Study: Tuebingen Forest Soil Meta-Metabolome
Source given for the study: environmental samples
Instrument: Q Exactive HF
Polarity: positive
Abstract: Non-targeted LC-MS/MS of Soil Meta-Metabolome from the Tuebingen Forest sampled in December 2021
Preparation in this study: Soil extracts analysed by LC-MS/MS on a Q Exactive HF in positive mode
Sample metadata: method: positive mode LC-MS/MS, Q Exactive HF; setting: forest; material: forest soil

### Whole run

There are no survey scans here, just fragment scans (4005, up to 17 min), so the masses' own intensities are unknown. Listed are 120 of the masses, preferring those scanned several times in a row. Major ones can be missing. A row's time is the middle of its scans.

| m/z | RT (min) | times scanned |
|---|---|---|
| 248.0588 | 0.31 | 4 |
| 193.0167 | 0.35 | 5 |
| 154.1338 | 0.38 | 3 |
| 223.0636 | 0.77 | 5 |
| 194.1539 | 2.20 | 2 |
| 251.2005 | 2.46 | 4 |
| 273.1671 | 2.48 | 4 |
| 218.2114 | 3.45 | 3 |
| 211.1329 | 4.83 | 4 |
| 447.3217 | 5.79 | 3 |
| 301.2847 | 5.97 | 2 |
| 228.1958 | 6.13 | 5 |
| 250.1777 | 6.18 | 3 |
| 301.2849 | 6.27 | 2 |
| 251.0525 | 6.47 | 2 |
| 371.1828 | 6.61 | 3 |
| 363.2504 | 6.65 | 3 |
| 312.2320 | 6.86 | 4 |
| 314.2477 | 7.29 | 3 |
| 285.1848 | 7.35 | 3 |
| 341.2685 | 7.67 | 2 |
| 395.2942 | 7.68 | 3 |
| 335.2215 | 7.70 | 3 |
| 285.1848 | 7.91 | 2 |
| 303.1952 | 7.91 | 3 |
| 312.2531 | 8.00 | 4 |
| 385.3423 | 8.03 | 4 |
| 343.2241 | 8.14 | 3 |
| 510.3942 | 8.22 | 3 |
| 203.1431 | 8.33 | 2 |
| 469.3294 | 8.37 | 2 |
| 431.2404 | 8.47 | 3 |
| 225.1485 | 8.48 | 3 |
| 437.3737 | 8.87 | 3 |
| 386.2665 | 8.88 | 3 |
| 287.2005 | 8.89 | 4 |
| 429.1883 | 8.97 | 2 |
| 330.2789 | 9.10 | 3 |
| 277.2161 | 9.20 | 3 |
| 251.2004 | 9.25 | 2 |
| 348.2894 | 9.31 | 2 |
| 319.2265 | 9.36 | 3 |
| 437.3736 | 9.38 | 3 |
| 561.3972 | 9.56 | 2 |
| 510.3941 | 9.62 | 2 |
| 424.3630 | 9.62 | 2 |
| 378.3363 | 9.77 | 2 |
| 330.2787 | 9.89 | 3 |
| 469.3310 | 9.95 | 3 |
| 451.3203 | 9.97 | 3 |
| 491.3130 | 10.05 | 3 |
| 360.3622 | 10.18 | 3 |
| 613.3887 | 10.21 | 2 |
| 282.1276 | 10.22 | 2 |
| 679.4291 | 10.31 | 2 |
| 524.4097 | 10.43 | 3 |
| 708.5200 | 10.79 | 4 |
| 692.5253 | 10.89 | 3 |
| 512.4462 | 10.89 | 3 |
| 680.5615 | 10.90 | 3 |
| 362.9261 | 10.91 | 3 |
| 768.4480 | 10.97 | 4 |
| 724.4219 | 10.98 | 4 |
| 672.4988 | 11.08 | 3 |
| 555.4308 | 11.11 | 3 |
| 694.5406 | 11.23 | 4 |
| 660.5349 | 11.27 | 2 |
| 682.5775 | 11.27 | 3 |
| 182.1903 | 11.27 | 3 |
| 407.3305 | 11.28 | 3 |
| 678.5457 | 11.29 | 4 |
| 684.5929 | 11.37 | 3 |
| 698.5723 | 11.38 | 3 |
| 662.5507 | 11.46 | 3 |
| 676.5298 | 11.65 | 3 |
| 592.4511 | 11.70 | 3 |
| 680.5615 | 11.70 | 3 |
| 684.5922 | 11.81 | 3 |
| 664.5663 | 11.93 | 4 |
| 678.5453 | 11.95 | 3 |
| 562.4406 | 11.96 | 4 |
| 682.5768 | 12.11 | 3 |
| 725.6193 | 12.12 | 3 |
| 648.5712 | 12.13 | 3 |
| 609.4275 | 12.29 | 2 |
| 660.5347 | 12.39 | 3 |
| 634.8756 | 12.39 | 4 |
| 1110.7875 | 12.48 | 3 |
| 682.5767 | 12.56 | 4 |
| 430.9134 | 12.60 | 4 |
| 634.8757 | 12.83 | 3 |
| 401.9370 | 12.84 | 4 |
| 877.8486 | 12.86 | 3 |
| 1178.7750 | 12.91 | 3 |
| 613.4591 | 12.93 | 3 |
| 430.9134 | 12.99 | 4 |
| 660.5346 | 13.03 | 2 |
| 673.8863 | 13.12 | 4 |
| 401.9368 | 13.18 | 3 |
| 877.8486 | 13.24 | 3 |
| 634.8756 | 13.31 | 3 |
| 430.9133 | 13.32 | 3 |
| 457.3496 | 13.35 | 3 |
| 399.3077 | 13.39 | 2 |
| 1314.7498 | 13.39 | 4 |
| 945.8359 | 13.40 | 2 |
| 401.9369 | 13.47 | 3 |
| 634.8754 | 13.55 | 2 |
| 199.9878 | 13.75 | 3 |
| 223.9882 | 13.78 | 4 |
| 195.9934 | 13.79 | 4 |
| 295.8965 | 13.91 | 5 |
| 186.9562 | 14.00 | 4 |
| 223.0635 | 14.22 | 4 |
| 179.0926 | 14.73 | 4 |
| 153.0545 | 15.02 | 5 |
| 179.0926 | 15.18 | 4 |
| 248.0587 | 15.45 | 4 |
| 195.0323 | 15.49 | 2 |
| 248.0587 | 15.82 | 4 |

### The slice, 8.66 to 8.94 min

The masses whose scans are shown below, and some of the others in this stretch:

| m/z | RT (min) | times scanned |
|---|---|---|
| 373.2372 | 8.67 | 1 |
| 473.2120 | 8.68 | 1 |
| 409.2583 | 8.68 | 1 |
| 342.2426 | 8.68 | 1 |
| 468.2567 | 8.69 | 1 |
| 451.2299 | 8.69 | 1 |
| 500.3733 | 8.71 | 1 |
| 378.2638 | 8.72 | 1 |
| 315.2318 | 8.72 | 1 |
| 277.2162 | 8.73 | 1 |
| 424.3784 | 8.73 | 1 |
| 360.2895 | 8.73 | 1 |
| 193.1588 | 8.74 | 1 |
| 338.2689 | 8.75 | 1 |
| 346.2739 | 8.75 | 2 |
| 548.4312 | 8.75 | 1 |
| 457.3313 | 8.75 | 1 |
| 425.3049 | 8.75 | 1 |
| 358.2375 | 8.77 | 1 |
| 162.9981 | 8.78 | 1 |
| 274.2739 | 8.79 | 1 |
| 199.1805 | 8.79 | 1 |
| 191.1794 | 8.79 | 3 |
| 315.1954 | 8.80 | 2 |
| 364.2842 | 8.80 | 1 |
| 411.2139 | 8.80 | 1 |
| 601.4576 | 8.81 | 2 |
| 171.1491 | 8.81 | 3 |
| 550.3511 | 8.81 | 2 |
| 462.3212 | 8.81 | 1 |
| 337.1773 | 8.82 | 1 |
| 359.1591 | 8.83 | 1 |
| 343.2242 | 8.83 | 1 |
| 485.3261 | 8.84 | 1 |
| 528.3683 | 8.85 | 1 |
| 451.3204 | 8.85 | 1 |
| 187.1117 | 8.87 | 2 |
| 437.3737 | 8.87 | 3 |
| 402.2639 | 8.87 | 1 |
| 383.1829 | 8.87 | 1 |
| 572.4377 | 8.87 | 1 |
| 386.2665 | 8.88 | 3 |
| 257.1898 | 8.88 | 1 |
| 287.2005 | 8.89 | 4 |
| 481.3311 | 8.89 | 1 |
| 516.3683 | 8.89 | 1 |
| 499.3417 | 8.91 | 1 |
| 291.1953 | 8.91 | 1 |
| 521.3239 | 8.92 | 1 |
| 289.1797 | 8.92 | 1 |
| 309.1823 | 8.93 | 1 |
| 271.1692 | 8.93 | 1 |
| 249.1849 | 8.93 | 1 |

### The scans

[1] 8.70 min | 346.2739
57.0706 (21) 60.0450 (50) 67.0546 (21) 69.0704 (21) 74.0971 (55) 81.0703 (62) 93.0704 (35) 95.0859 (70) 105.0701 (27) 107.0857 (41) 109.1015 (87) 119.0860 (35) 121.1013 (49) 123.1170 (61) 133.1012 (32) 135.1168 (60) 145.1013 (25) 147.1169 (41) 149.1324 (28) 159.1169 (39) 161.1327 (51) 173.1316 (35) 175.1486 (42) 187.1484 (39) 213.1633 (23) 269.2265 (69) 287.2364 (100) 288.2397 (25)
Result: Ion formula C22H36NO2+; adduct and structure open. Class: Prenol lipids.
Assigned peaks: 57.0706 C4H9+; 60.0450 C2H6NO+; 67.0546 C5H7+; 69.0704 C5H9+; 74.0971 C4H12N+; 81.0703 C6H9+; 93.0704 C7H9+; 95.0859 C7H11+; 105.0701 C8H9+; 107.0857 C8H11+; 109.1015 C8H13+; 119.0860 C9H11+; 123.1170 C9H15+; 145.1013 C11H13+; 147.1169 C11H15+; 149.1324 C11H17+; 159.1169 C12H15+; 161.1327 C12H17+; 175.1486 C13H19+; 187.1484 C14H19+; 213.1633 C16H21+; 269.2265 C20H29+ (loss of C2H7NO2); 287.2364 C20H31O+ (loss of C2H5NO)

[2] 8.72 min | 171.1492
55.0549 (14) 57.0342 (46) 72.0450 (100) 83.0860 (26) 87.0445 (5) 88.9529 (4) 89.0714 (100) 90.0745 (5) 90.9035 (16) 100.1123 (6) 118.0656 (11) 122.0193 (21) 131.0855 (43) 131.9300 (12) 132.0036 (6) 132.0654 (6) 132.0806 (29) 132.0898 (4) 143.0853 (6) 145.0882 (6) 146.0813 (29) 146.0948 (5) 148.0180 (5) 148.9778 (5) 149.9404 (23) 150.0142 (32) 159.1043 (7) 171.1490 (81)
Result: C9H19N2O+; most likely C9H18N2O as [M+H]+. No structure assigned.
Assigned peaks: 55.0549 C4H7+; 57.0342 C3H5O+; 72.0450 C3H6NO+ (loss of C6H13N); 83.0860 C6H11+ (loss of C3H8N2O); 89.0714 C3H9N2O+ (loss of C6H10); 100.1123 C6H14N+ (loss of C3H5NO); 171.1490 precursor

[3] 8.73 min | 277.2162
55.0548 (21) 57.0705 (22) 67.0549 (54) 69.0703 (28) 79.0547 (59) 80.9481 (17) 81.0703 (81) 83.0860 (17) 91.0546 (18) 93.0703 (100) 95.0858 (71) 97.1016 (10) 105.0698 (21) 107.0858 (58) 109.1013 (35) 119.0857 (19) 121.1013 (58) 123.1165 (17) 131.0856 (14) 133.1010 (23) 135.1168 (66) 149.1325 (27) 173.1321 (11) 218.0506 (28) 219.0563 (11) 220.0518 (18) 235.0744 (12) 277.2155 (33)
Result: Ion formula C18H29O2+; adduct and structure open.
Assigned peaks: 55.0548 C4H7+; 57.0705 C4H9+; 67.0549 C5H7+; 69.0703 C5H9+; 79.0547 C6H7+; 81.0703 C6H9+; 83.0860 C6H11+; 91.0546 C7H7+; 93.0703 C7H9+; 95.0858 C7H11+; 97.1016 C7H13+; 105.0698 C8H9+; 107.0858 C8H11+; 109.1013 C8H13+; 119.0857 C9H11+; 123.1165 C9H15+; 131.0856 C10H11+; 149.1325 C11H17+; 173.1321 C13H17+; 277.2155 precursor

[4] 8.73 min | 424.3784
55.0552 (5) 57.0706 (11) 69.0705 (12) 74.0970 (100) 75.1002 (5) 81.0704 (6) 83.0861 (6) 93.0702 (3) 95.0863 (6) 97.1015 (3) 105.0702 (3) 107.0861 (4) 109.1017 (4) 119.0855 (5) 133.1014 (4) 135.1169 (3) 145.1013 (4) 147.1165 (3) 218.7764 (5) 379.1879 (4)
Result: C26H50NO3+; most likely C26H49NO3 as [M+H]+. No structure assigned.
Assigned peaks: 55.0552 C4H7+; 57.0706 C4H9+; 69.0705 C5H9+; 74.0970 C4H12N+; 81.0704 C6H9+; 83.0861 C6H11+; 95.0863 C7H11+; 107.0861 C8H11+; 109.1017 C8H13+; 119.0855 C9H11+

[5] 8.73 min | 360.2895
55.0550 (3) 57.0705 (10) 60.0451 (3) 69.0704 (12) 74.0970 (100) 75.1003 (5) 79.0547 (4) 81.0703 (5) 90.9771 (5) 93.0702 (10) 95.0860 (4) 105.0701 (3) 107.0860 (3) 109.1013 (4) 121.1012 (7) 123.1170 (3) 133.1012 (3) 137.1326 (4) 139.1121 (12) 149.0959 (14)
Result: Best ion formula, uncertain: C23H38NO2+.
Assigned peaks: 57.0705 C4H9+; 69.0704 C5H9+; 74.0970 C4H12N+; 81.0703 C6H9+; 93.0702 C7H9+; 109.1013 C8H13+; 139.1121 C9H15O+; 149.0959 C10H13O+

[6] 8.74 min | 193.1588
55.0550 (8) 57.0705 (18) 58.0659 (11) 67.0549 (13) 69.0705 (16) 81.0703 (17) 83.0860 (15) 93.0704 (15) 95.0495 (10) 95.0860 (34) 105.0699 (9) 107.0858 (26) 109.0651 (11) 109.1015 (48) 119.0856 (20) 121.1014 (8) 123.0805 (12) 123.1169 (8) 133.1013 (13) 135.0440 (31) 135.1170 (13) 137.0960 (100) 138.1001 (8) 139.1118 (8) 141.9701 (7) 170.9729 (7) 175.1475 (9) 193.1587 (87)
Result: C13H21O+; most likely C13H20O as [M+H]+. No structure assigned.
Assigned peaks: 55.0550 C4H7+; 57.0705 C4H9+; 67.0549 C5H7+; 69.0705 C5H9+; 81.0703 C6H9+; 83.0860 C6H11+; 93.0704 C7H9+; 95.0495 C6H7O+ (loss of C7H14); 95.0860 C7H11+ (loss of C6H10O); 105.0699 C8H9+ (loss of C5H12O); 107.0858 C8H11+ (loss of C5H10O); 109.0651 C7H9O+ (loss of C6H12); 109.1015 C8H13+ (loss of C5H8O); 119.0856 C9H11+ (loss of C4H10O); 123.0805 C8H11O+ (loss of C5H10); 123.1169 C9H15+ (loss of C4H6O); 137.0960 C9H13O+ (loss of C4H8); 139.1118 C9H15O+ (loss of C4H6); 175.1475 C13H19+ (loss of H2O); 193.1587 precursor

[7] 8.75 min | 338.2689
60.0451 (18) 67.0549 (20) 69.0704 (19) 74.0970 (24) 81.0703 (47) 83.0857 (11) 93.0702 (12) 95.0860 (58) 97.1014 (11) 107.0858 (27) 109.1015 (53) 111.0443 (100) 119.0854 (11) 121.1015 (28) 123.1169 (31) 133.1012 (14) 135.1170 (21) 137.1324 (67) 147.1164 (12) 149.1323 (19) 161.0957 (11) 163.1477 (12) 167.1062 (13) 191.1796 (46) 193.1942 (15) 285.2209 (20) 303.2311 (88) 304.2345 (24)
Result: Ion formula C20H36NO3+; adduct and structure open.
Assigned peaks: 67.0549 C5H7+; 69.0704 C5H9+; 81.0703 C6H9+; 83.0857 C6H11+; 93.0702 C7H9+; 95.0860 C7H11+; 97.1014 C7H13+; 107.0858 C8H11+; 109.1015 C8H13+; 111.0443 C6H7O2+; 119.0854 C9H11+; 123.1169 C9H15+; 137.1324 C10H17+; 147.1164 C11H15+; 149.1323 C11H17+; 161.0957 C11H13O+; 163.1477 C12H19+; 167.1062 C10H15O2+; 191.1796 C14H23+; 285.2209 C20H29O+ (loss of 2 H2O + NH3)

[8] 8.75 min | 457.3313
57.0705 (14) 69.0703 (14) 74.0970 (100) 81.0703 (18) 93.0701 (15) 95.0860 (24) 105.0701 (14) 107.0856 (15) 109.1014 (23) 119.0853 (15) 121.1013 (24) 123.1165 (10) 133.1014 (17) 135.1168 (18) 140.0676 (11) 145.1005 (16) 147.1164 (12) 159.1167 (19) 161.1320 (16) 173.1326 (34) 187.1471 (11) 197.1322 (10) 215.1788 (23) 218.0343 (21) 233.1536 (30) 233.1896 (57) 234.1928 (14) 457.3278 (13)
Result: Best ion formula, uncertain: C29H45O4+.
Assigned peaks: 57.0705 C4H9+; 69.0703 C5H9+; 81.0703 C6H9+; 93.0701 C7H9+; 95.0860 C7H11+; 105.0701 C8H9+; 107.0856 C8H11+; 109.1014 C8H13+; 119.0853 C9H11+; 123.1165 C9H15+; 145.1005 C11H13+; 147.1164 C11H15+; 159.1167 C12H15+; 161.1320 C12H17+; 173.1326 C13H17+; 197.1322 C15H17+; 215.1788 C16H23+; 233.1536 C15H21O2+; 233.1896 C16H25O+; 457.3278 precursor
Ranked candidates: CC(C)=CCCC1=C2C(CC3(C)C2CC(O)C2C4(C)CCC(O)C(C)C4CCC23C)OC1=O as [M+H]+ (20%); 16-Desacetylfusidic acid, CC(C)=CCCC(C(=O)O)=C1C(O)CC2(C)C1CC(O)C1C3(C)CCC(O)C(C)C3CCC12C as [M+H-H2O]+ (5%); other (75%)

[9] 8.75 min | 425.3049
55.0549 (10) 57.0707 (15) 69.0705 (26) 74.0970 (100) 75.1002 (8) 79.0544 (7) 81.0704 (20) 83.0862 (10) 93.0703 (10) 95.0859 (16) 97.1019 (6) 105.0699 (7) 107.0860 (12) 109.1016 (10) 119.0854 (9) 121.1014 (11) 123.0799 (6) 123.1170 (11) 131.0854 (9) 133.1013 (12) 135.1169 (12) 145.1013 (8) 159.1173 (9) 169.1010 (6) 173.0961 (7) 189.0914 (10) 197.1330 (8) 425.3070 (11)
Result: Best ion formula, uncertain: C28H41O3+.
Assigned peaks: 55.0549 C4H7+; 57.0707 C4H9+; 69.0705 C5H9+; 79.0544 C6H7+; 81.0704 C6H9+; 83.0862 C6H11+; 93.0703 C7H9+; 95.0859 C7H11+; 97.1019 C7H13+; 105.0699 C8H9+; 107.0860 C8H11+; 109.1016 C8H13+; 119.0854 C9H11+; 123.0799 C8H11O+; 123.1170 C9H15+; 131.0854 C10H11+; 145.1013 C11H13+; 159.1173 C12H15+; 169.1010 C13H13+; 173.0961 C12H13O+; 189.0914 C12H13O2+; 197.1330 C15H17+; 425.3070 precursor

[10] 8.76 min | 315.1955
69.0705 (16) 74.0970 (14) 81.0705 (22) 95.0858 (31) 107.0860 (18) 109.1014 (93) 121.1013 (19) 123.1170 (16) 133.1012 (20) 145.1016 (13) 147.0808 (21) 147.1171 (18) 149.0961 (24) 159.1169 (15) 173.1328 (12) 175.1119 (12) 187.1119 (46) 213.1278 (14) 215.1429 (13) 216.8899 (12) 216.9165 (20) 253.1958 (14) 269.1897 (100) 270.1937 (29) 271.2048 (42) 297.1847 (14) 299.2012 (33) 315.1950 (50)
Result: Ion formula C20H27O3+; adduct and structure open.
Assigned peaks: 69.0705 C5H9+; 81.0705 C6H9+; 95.0858 C7H11+; 107.0860 C8H11+; 109.1014 C8H13+; 123.1170 C9H15+; 145.1016 C11H13+; 147.0808 C10H11O+; 147.1171 C11H15+; 149.0961 C10H13O+; 159.1169 C12H15+; 173.1328 C13H17+; 175.1119 C12H15O+; 187.1119 C13H15O+; 213.1278 C15H17O+; 215.1429 C15H19O+; 253.1958 C19H25+ (loss of CH2O3); 269.1897 C19H25O+ (loss of CH2O2); 297.1847 C20H25O2+ (loss of H2O); 315.1950 precursor

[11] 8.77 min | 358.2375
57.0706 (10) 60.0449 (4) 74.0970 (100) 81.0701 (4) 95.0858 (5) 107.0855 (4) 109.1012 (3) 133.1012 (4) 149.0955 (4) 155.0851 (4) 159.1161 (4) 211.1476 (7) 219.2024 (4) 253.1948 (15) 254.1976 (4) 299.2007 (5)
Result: Ion formula C22H32NO3+; adduct and structure open.
Assigned peaks: 57.0706 C4H9+; 60.0449 C2H6NO+; 74.0970 C4H12N+; 95.0858 C7H11+; 149.0955 C10H13O+; 211.1476 C16H19+; 253.1948 C19H25+; 299.2007 C20H27O2+ (loss of C2H5NO)

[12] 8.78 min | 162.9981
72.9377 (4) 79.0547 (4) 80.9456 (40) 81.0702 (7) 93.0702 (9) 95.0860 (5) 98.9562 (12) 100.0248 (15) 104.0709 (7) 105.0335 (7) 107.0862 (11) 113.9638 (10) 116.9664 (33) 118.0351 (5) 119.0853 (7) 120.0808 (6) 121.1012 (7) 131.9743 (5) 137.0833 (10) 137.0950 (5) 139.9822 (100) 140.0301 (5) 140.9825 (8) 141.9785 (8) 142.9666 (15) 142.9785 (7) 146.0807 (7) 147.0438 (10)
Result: Likely inorganic or metal-containing ion.

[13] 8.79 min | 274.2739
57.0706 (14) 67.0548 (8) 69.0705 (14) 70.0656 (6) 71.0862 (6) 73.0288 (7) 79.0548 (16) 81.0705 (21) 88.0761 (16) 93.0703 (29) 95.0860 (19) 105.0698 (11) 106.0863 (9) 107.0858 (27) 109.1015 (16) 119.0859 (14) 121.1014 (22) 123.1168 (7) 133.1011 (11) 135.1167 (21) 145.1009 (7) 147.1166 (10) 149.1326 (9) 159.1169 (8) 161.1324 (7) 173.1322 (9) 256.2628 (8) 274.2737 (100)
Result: Ion formula C16H36NO2+; adduct and structure open.
Assigned peaks: 57.0706 C4H9+; 67.0548 C5H7+; 69.0705 C5H9+; 71.0862 C5H11+; 73.0288 C3H5O2+; 79.0548 C6H7+; 81.0705 C6H9+; 93.0703 C7H9+; 95.0860 C7H11+; 107.0858 C8H11+; 109.1015 C8H13+; 123.1168 C9H15+; 149.1326 C11H17+; 256.2628 C16H34NO+ (loss of H2O); 274.2737 precursor

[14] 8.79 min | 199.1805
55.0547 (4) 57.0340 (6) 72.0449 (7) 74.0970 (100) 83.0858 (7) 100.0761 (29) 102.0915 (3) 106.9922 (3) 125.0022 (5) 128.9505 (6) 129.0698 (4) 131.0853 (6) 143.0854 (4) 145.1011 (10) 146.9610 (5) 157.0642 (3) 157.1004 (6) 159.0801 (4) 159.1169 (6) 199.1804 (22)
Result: C11H23N2O+; most likely C11H22N2O as [M+H]+. No structure assigned. Class: Organic carbonic acids and derivatives.
Assigned peaks: 57.0340 C3H5O+; 72.0449 C3H6NO+; 74.0970 C4H12N+; 83.0858 C6H11+; 100.0761 C5H10NO+ (loss of C6H13N); 199.1804 precursor
Ranked candidates for C11H22N2O [M+H]+: 3-cyclohexyl-1,1-diethylurea, CCN(CC)C(=O)NC1CCCCC1 (45%); other (55%)

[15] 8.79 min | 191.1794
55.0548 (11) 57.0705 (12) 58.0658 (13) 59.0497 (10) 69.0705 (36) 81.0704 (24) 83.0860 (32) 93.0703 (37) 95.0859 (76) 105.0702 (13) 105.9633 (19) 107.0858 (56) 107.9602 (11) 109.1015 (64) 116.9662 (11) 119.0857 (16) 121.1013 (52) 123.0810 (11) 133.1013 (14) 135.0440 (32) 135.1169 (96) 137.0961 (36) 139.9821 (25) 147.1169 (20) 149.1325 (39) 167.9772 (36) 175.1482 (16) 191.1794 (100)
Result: Ion formula C14H23+; adduct and structure open.
Assigned peaks: 55.0548 C4H7+; 57.0705 C4H9+; 69.0705 C5H9+; 81.0704 C6H9+; 83.0860 C6H11+; 93.0703 C7H9+ (loss of C7H14); 95.0859 C7H11+ (loss of C7H12); 105.0702 C8H9+ (loss of C6H14); 107.0858 C8H11+ (loss of C6H12); 109.1015 C8H13+ (loss of C6H10); 119.0857 C9H11+ (loss of C5H12); 147.1169 C11H15+ (loss of C3H8); 149.1325 C11H17+ (loss of C3H6); 175.1482 C13H19+ (loss of CH4); 191.1794 precursor

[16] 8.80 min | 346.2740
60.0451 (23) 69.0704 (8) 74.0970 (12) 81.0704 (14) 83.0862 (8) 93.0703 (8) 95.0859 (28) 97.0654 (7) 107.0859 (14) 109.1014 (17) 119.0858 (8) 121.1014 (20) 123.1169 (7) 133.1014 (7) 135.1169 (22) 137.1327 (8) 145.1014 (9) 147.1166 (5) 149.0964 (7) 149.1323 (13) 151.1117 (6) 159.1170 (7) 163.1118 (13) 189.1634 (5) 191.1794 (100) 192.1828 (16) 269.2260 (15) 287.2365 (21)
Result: Ion formula C22H36NO2+; adduct and structure open. Class: Prenol lipids.
Assigned peaks: 60.0451 C2H6NO+; 69.0704 C5H9+; 74.0970 C4H12N+; 81.0704 C6H9+; 83.0862 C6H11+; 93.0703 C7H9+; 95.0859 C7H11+; 97.0654 C6H9O+; 107.0859 C8H11+; 109.1014 C8H13+; 119.0858 C9H11+; 123.1169 C9H15+; 137.1327 C10H17+; 145.1014 C11H13+; 147.1166 C11H15+; 149.0964 C10H13O+; 149.1323 C11H17+; 151.1117 C10H15O+; 159.1170 C12H15+; 163.1118 C11H15O+; 189.1634 C14H21+; 191.1794 C14H23+; 269.2260 C20H29+ (loss of C2H7NO2); 287.2365 C20H31O+ (loss of C2H5NO)

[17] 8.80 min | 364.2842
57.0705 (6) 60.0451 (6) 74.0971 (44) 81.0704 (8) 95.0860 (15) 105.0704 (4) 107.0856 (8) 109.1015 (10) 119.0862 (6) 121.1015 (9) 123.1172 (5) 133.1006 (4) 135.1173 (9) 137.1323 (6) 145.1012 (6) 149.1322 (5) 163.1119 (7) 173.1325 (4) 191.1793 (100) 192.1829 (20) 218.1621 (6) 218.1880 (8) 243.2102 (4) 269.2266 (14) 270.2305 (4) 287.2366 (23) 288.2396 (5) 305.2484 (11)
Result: Ion formula C22H38NO3+; adduct and structure open.
Assigned peaks: 57.0705 C4H9+; 81.0704 C6H9+; 95.0860 C7H11+; 107.0856 C8H11+; 109.1015 C8H13+; 119.0862 C9H11+; 123.1172 C9H15+; 137.1323 C10H17+; 145.1012 C11H13+; 149.1322 C11H17+; 163.1119 C11H15O+; 173.1325 C13H17+; 191.1793 C14H23+; 243.2102 C18H27+; 269.2266 C20H29+; 287.2366 C20H31O+ (loss of C2H7NO2); 305.2484 C20H33O2+ (loss of C2H5NO)

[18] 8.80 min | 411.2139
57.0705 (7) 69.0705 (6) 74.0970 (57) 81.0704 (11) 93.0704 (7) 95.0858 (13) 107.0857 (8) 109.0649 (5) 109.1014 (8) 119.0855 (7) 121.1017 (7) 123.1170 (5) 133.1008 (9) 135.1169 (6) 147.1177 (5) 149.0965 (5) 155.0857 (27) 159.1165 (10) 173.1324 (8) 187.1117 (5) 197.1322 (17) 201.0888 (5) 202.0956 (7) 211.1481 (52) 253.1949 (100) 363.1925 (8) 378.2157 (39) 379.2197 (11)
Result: Best ion formula, uncertain: C23H32NaO5+. This spectrum alone may not be enough to confirm it.
Assigned peaks: 57.0705 C4H9+; 69.0705 C5H9+; 81.0704 C6H9+; 93.0704 C7H9+; 95.0858 C7H11+; 107.0857 C8H11+; 109.0649 C7H9O+; 109.1014 C8H13+; 119.0855 C9H11+; 123.1170 C9H15+; 147.1177 C11H15+; 149.0965 C10H13O+; 155.0857 C12H11+; 159.1165 C12H15+; 173.1324 C13H17+; 187.1117 C13H15O+; 197.1322 C15H17+; 201.0888 C11H14NaO2+; 211.1481 C16H19+; 253.1949 C19H25+; 363.1925 C22H28NaO3+ (loss of CH4O2)

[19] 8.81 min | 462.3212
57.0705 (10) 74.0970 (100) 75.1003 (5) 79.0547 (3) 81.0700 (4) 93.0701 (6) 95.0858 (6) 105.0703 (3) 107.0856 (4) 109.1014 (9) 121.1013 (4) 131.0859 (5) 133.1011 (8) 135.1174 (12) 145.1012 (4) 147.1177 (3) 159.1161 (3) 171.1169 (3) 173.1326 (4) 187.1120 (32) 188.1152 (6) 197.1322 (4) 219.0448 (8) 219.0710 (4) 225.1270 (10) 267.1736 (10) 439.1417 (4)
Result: Best ion formula, uncertain: C27H44NO5+.
Assigned peaks: 57.0705 C4H9+; 74.0970 C4H12N+; 81.0700 C6H9+; 93.0701 C7H9+; 95.0858 C7H11+; 107.0856 C8H11+; 109.1014 C8H13+; 131.0859 C10H11+; 187.1120 C13H15O+; 225.1270 C16H17O+

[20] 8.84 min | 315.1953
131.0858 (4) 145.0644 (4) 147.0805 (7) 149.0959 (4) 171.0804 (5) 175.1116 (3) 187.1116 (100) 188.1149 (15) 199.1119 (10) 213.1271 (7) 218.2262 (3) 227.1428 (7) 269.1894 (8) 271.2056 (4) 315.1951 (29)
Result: [M+H]+, C20H26O3, CC(C)c1ccc2c(c1)C(=O)CC1C(C)(C(=O)O)CCCC21C, 1,4a-dimethyl-9-oxo-7-propan-2-yl-3,4,10,10a-tetrahydro-2H-phenanthrene-1-carboxylic acid [level 2].
Assigned peaks: 131.0858 C10H11+; 145.0644 C10H9O+; 147.0805 C10H11O+; 149.0959 C10H13O+; 171.0804 C12H11O+; 175.1116 C12H15O+; 187.1116 C13H15O+; 199.1119 C14H15O+; 213.1271 C15H17O+; 227.1428 C16H19O+ (loss of C4H8O2); 269.1894 C19H25O+ (loss of CH2O2); 271.2056 C19H27O+ (loss of CO2); 315.1951 precursor

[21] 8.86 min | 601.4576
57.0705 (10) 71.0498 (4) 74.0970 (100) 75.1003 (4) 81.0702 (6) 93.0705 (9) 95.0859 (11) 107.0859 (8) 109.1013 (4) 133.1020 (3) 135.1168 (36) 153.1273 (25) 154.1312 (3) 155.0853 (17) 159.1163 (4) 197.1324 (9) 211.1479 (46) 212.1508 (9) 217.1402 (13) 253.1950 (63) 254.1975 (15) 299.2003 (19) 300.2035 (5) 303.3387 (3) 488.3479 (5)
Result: Fragments with one fitting formula: 155.0853 C12H11+, 153.1273 C10H17O+, 107.0859 C8H11+, 95.0859 C7H11+, 81.0702 C6H9+. Formula: undetermined. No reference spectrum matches.

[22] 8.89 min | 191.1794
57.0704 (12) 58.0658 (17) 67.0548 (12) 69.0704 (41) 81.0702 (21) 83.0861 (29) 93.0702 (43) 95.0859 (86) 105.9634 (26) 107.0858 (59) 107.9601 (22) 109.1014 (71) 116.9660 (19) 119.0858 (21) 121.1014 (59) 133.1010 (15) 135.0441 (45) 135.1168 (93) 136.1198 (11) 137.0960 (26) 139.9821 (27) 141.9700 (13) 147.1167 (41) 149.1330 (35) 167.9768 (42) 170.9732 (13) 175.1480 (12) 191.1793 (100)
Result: Ion formula C14H23+; adduct and structure open.
Assigned peaks: 57.0704 C4H9+; 67.0548 C5H7+; 69.0704 C5H9+; 81.0702 C6H9+; 83.0861 C6H11+; 93.0702 C7H9+ (loss of C7H14); 95.0859 C7H11+ (loss of C7H12); 107.0858 C8H11+ (loss of C6H12); 109.1014 C8H13+ (loss of C6H10); 119.0858 C9H11+ (loss of C5H12); 147.1167 C11H15+ (loss of C3H8); 149.1330 C11H17+ (loss of C3H6); 175.1480 C13H19+ (loss of CH4); 191.1793 precursor

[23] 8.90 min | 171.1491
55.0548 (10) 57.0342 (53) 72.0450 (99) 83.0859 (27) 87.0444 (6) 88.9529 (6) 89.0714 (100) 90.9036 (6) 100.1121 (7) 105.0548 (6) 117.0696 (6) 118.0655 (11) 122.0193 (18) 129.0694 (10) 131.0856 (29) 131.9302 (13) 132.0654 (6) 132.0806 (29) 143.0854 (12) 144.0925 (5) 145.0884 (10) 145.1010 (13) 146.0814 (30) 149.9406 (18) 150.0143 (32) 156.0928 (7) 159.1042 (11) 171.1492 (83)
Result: C9H19N2O+; most likely C9H18N2O as [M+H]+. No structure assigned.
Assigned peaks: 55.0548 C4H7+; 57.0342 C3H5O+; 72.0450 C3H6NO+ (loss of C6H13N); 83.0859 C6H11+ (loss of C3H8N2O); 89.0714 C3H9N2O+ (loss of C6H10); 100.1121 C6H14N+ (loss of C3H5NO); 171.1492 precursor

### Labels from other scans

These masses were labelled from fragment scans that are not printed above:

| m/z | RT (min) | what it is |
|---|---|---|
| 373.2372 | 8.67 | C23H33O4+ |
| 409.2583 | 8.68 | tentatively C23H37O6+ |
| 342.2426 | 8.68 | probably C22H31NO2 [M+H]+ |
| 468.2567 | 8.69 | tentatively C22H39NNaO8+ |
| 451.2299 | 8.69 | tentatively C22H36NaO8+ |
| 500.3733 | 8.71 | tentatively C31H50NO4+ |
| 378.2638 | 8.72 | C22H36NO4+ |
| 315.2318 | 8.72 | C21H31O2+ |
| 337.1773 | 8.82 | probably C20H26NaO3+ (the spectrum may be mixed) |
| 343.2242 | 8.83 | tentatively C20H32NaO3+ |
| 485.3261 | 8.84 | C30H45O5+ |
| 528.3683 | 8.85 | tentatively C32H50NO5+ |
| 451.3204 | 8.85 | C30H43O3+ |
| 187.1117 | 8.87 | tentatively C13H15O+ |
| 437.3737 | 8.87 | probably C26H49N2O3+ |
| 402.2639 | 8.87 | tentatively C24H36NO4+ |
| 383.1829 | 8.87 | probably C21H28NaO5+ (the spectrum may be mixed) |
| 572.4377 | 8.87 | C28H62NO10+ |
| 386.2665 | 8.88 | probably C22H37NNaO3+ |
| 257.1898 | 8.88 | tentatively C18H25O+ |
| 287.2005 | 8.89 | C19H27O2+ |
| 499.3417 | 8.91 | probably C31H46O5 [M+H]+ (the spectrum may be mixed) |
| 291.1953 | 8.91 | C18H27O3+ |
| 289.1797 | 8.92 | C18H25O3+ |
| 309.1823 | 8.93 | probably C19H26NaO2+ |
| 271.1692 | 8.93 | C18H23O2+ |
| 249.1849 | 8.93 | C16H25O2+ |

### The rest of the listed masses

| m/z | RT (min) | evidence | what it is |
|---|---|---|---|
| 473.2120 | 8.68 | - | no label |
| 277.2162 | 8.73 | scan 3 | C18H29O2+ |
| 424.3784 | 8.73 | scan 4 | probably C26H49NO3 [M+H]+ |
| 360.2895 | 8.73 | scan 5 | tentatively C23H38NO2+ |
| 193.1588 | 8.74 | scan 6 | probably C13H20O [M+H]+ |
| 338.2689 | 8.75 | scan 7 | C20H36NO3+ |
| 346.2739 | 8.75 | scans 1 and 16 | C22H36NO2+ |
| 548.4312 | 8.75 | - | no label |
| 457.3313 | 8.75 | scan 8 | tentatively C29H45O4+ |
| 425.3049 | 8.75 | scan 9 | tentatively C28H41O3+ |
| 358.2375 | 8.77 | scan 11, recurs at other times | C22H32NO3+ (perhaps background, or a peak's tail) |
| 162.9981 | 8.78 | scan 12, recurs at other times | probably an inorganic or metal-containing ion (perhaps background, or a peak's tail) |
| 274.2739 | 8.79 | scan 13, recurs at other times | C16H36NO2+ (perhaps background, or a peak's tail) |
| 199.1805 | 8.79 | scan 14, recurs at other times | probably C11H22N2O [M+H]+ (perhaps background, or a peak's tail) |
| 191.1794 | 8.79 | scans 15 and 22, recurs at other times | C14H23+ (perhaps background, or a peak's tail) |
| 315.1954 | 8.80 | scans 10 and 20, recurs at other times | putatively 1,4a-dimethyl-9-oxo-7-propan-2-yl-3,4,10,10a-tetrahydro-2H-phenanthrene-1-carboxylic acid, C20H26O3 [M+H]+ (perhaps background, or a peak's tail) |
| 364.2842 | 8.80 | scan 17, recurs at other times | C22H38NO3+ (perhaps background, or a peak's tail) |
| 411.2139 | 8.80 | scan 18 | tentatively C23H32NaO5+ |
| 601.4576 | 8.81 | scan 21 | no label |
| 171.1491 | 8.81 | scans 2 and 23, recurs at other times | probably C9H18N2O [M+H]+ (perhaps background, or a peak's tail) |
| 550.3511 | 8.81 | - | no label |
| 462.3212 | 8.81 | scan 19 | tentatively C27H44NO5+ |
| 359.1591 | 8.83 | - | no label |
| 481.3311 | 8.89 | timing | probably [M+H-H2O]+ of the molecule that gives 499.3417 (C31H46O5) |
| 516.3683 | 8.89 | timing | probably [M+NH4]+ of the molecule that gives 499.3417 (C31H46O5) |
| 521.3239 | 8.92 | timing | probably [M+Na]+ of the molecule that gives 499.3417 (C31H46O5) |

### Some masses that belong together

- At 8.91 min, 4 masses probably come from one molecule, C31H46O5: 499.3417 [M+H]+, 521.3239 [M+Na]+, 516.3683 [M+NH4]+ and 481.3311 [M+H-H2O]+.